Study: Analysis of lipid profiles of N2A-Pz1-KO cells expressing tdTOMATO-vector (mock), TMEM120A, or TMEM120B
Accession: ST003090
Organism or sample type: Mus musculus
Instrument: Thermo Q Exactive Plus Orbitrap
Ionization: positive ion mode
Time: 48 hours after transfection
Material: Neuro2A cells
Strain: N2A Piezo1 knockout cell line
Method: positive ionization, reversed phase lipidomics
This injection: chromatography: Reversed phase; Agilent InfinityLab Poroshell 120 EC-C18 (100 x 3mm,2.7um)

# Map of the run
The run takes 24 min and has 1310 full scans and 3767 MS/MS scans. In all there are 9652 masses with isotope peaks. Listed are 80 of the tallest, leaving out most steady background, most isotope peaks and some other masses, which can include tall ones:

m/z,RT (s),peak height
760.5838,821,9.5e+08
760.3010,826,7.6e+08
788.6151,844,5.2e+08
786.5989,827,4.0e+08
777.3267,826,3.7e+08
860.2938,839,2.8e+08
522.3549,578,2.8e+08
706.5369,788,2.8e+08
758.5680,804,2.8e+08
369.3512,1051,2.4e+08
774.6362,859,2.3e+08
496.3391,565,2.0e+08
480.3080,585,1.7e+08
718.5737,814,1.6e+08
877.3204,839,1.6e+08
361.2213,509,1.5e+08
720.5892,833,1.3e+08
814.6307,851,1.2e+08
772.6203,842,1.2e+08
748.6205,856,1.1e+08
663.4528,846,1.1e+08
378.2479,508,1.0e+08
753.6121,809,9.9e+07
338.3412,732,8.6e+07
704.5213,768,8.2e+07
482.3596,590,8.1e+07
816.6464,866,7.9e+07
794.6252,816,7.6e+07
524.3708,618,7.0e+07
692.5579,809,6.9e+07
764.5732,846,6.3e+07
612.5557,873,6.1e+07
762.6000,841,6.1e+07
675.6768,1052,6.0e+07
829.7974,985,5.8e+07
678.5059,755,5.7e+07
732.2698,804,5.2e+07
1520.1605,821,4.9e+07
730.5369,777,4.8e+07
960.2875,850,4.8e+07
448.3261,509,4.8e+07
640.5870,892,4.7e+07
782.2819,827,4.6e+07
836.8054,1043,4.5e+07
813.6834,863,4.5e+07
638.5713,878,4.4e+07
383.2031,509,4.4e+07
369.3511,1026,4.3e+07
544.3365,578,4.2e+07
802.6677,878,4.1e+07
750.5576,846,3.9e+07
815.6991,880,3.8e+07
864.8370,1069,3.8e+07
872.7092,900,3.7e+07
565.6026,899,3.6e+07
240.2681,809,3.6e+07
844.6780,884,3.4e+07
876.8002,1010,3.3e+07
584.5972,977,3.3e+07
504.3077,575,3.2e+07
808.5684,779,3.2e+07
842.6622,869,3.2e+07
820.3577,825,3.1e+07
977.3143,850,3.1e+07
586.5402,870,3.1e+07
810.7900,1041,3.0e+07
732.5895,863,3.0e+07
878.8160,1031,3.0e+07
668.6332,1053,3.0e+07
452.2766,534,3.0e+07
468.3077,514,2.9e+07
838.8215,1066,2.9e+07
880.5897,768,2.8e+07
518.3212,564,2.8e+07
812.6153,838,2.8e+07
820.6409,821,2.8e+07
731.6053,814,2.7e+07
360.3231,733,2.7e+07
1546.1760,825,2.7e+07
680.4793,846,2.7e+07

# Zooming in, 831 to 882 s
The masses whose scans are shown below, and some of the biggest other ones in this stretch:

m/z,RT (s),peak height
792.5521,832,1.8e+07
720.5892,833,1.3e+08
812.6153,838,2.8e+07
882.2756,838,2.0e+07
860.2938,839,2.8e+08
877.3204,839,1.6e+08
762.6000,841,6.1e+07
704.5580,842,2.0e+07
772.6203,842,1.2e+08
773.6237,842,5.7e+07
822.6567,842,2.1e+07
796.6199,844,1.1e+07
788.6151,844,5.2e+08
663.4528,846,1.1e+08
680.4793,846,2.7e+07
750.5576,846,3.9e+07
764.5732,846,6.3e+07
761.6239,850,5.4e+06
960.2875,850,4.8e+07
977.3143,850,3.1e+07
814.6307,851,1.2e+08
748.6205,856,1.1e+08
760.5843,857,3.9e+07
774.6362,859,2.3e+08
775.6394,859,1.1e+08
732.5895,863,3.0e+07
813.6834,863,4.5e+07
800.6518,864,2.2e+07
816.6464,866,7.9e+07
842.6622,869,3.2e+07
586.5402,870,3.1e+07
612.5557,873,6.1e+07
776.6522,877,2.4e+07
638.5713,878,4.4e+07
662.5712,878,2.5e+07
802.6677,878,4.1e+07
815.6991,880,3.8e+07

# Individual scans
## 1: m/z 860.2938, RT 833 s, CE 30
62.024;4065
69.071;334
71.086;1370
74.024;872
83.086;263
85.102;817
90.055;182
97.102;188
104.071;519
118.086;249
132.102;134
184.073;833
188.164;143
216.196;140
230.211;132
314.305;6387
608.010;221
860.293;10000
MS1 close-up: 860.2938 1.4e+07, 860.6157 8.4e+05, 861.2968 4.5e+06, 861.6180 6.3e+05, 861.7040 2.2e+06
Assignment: By mass alone: 104.071 C4H10NO2+, 85.102 C6H13+, 74.024 C2H4NO2+, 71.086 C5H11+, 69.071 C5H9+.

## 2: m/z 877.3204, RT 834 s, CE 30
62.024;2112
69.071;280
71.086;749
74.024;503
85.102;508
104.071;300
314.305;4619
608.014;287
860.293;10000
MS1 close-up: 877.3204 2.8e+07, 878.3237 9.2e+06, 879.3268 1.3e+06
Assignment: By mass alone: 85.102 C6H13+, 74.024 C2H4NO2+.

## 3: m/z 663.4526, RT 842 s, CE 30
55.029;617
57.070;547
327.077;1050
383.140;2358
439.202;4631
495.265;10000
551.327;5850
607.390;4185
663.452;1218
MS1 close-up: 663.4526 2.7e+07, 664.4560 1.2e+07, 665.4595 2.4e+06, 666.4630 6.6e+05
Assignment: Ion formula probably C42H64O4P+. This ion alone may not settle the call.

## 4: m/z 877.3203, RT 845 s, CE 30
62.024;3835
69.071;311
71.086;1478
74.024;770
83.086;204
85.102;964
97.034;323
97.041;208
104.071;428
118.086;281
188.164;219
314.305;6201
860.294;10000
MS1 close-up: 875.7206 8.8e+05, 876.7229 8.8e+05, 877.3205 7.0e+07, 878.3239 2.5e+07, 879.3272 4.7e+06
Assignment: By mass alone: 85.102 C6H13+, 74.024 C2H4NO2+, 71.086 C5H11+.

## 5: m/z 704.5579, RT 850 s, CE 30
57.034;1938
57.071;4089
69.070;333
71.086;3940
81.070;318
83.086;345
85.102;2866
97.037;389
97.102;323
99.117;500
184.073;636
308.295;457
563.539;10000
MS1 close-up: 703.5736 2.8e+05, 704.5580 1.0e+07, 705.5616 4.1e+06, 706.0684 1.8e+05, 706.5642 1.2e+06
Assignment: Composition C39H79NO7P+; not identified further. Class: Glycerophospholipids.
Assigned peaks:
  308.295: C20H38NO+
  184.073: C5H15NO4P+
  99.117: C7H15+
  85.102: C6H13+
  71.086: C5H11+
  57.071: C4H9+
  57.034: C3H5O+

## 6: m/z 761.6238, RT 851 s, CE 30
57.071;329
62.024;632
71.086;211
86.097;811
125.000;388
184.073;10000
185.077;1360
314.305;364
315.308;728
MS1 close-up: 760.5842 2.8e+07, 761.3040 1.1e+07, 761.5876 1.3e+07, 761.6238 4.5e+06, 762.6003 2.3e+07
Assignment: Likely the lipid PC O-35:1 (C43H86NO7P, [M+H]+). What was isolated is the M+1 isotope of that ion. The spectrum may be mixed.

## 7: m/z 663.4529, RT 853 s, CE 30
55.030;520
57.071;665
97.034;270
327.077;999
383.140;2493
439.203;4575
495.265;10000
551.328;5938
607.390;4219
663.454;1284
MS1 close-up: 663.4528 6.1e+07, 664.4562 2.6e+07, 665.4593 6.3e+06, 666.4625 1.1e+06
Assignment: Composition C42H64O4P+; not identified further.

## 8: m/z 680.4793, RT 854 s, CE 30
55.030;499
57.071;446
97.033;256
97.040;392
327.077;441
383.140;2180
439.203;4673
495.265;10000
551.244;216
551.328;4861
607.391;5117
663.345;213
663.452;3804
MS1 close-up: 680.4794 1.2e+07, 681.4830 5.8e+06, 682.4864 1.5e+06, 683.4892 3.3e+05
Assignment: Composition C42H67NO4P+; not identified further.

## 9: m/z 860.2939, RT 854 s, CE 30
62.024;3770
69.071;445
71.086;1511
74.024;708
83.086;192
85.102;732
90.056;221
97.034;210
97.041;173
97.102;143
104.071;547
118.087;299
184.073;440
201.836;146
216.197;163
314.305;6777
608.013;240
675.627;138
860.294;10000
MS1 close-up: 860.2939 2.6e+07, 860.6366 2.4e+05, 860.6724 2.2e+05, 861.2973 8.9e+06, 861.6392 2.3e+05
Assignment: By mass alone: 104.071 C4H10NO2+, 85.102 C6H13+, 74.024 C2H4NO2+, 71.086 C5H11+.

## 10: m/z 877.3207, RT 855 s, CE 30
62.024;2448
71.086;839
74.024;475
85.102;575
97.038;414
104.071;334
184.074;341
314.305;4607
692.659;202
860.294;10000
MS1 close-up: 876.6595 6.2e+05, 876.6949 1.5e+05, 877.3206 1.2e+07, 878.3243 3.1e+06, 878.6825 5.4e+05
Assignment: By mass alone: 85.102 C6H13+, 71.086 C5H11+.

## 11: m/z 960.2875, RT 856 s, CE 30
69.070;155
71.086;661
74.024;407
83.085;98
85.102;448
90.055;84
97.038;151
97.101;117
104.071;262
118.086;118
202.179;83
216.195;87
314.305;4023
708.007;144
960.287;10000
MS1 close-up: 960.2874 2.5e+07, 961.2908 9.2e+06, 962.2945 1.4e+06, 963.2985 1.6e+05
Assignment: By mass alone: 104.071 C4H10NO2+, 85.102 C6H13+, 74.024 C2H4NO2+, 71.086 C5H11+.

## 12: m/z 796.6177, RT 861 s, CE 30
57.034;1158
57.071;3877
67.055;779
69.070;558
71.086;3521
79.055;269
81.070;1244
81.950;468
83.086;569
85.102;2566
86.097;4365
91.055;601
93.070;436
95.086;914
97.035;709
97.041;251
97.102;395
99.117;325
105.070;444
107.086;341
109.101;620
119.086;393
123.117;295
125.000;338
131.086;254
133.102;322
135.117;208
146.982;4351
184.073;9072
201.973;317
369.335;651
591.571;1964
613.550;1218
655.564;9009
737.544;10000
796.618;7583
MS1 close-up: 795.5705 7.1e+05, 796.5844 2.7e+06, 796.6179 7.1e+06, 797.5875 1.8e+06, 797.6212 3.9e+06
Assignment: Composition C44H88NNaO7P+; not identified further. Class: Glycerophospholipids. This ion alone may not settle the call.
Assigned peaks:
  796.618: C44H88NNaO7P+ (precursor)
  146.982: C2H5NaO4P+
  109.101: C8H13+
  105.070: C8H9+
  95.086: C7H11+
  93.070: C7H9+
  91.055: C7H7+
  86.097: C5H12N+
  85.102: C6H13+
  83.086: C6H11+
  81.070: C6H9+
  71.086: C5H11+
  69.070: C5H9+
  67.055: C5H7+
  57.071: C4H9+
  57.034: C3H5O+

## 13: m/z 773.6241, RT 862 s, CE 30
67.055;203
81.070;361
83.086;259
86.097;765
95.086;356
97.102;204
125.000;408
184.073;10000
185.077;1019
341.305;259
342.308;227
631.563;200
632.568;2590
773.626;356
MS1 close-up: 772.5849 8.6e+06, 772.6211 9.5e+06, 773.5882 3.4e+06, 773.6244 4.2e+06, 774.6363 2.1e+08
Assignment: Likely the lipid PC O-36:2 (C44H86NO7P, [M+H]+). What was isolated is the M+1 isotope of that ion.

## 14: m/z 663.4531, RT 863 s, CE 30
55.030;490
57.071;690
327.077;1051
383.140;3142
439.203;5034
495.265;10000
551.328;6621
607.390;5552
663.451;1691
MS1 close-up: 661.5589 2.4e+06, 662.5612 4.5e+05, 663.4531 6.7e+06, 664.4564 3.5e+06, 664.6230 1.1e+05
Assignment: [M+H]+ of C42H63O4P, probably Tris(2,4-di-tert-butylphenyl)phosphate, CC(C)(C)c1ccc(OP(=O)(Oc2ccc(C(C)(C)C)cc2C(C)(C)C)Oc2ccc(C(C)(C)C)cc2C(C)(C)C)c(C(C)(C)C)c1.

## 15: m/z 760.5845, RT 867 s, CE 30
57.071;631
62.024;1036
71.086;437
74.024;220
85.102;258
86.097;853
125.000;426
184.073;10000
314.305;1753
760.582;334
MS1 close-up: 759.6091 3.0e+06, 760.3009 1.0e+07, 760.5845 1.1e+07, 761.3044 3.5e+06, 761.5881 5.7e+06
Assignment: Likely formula C42H82NO8P ([M+H]+, ion C42H83NO8P+). Class: Glycerophospholipids. The spectrum may be mixed.
Assigned peaks:
  760.582: C42H83NO8P+ (precursor)
  184.073: C5H15NO4P+
  125.000: C2H6O4P+
  86.097: C5H12N+
  71.086: C5H11+
  62.024: CH4NO2+
  57.071: C4H9+

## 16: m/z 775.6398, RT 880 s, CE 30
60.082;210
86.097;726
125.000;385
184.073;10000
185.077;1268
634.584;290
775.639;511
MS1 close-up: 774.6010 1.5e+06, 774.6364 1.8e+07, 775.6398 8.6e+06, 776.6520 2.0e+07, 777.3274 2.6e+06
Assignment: [M+H]+ of PC O-36:1, C44H88NO7P. What was isolated is the M+1 isotope of that ion.

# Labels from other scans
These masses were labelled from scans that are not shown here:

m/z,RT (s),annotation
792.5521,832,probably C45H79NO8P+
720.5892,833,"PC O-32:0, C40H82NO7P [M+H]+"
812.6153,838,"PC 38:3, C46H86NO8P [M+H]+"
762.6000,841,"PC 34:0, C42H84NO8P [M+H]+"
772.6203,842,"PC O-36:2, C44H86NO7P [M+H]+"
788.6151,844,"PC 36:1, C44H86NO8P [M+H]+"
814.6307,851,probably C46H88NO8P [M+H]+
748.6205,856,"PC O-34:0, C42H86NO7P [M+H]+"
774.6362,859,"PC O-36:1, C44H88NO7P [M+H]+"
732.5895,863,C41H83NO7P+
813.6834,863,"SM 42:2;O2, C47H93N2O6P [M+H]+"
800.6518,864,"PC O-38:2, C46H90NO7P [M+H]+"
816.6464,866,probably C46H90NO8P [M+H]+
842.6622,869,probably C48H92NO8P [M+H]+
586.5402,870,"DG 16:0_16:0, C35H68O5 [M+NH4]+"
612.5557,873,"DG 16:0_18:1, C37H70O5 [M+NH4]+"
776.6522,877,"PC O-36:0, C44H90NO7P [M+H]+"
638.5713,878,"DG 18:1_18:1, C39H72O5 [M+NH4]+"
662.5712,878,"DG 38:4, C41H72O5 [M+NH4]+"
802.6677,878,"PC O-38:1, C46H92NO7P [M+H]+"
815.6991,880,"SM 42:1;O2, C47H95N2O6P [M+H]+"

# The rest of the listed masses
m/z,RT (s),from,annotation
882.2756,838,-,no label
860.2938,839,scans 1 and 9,no label
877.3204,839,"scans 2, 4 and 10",no label
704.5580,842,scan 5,C39H79NO7P+
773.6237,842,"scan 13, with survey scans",probably an isotope peak of 772.6203
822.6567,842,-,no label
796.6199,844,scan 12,probably C44H88NNaO7P+
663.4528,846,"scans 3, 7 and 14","likely Tris(2,4-di-tert-butylphenyl)phosphate, C42H63O4P [M+H]+, usually a lab contaminant"
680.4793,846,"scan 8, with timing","probably [M+NH4]+ of the molecule that gives 663.4528 (likely Tris(2,4-di-tert-butylphenyl)phosphate), usually a lab contaminant"
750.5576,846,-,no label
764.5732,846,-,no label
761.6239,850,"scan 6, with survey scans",probably an isotope peak of 760.6204
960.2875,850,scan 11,no label
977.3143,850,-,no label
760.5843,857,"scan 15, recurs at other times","probably C42H82NO8P [M+H]+ (the spectrum may be mixed) (perhaps background, or a peak's tail)"
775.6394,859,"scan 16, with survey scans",probably an isotope peak of 774.6362

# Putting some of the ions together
- At 846 s, 2 masses probably come from one molecule, likely Tris(2,4-di-tert-butylphenyl)phosphate (C42H63O4P), usually a lab contaminant: 663.4528 [M+H]+ and 680.4793 [M+NH4]+.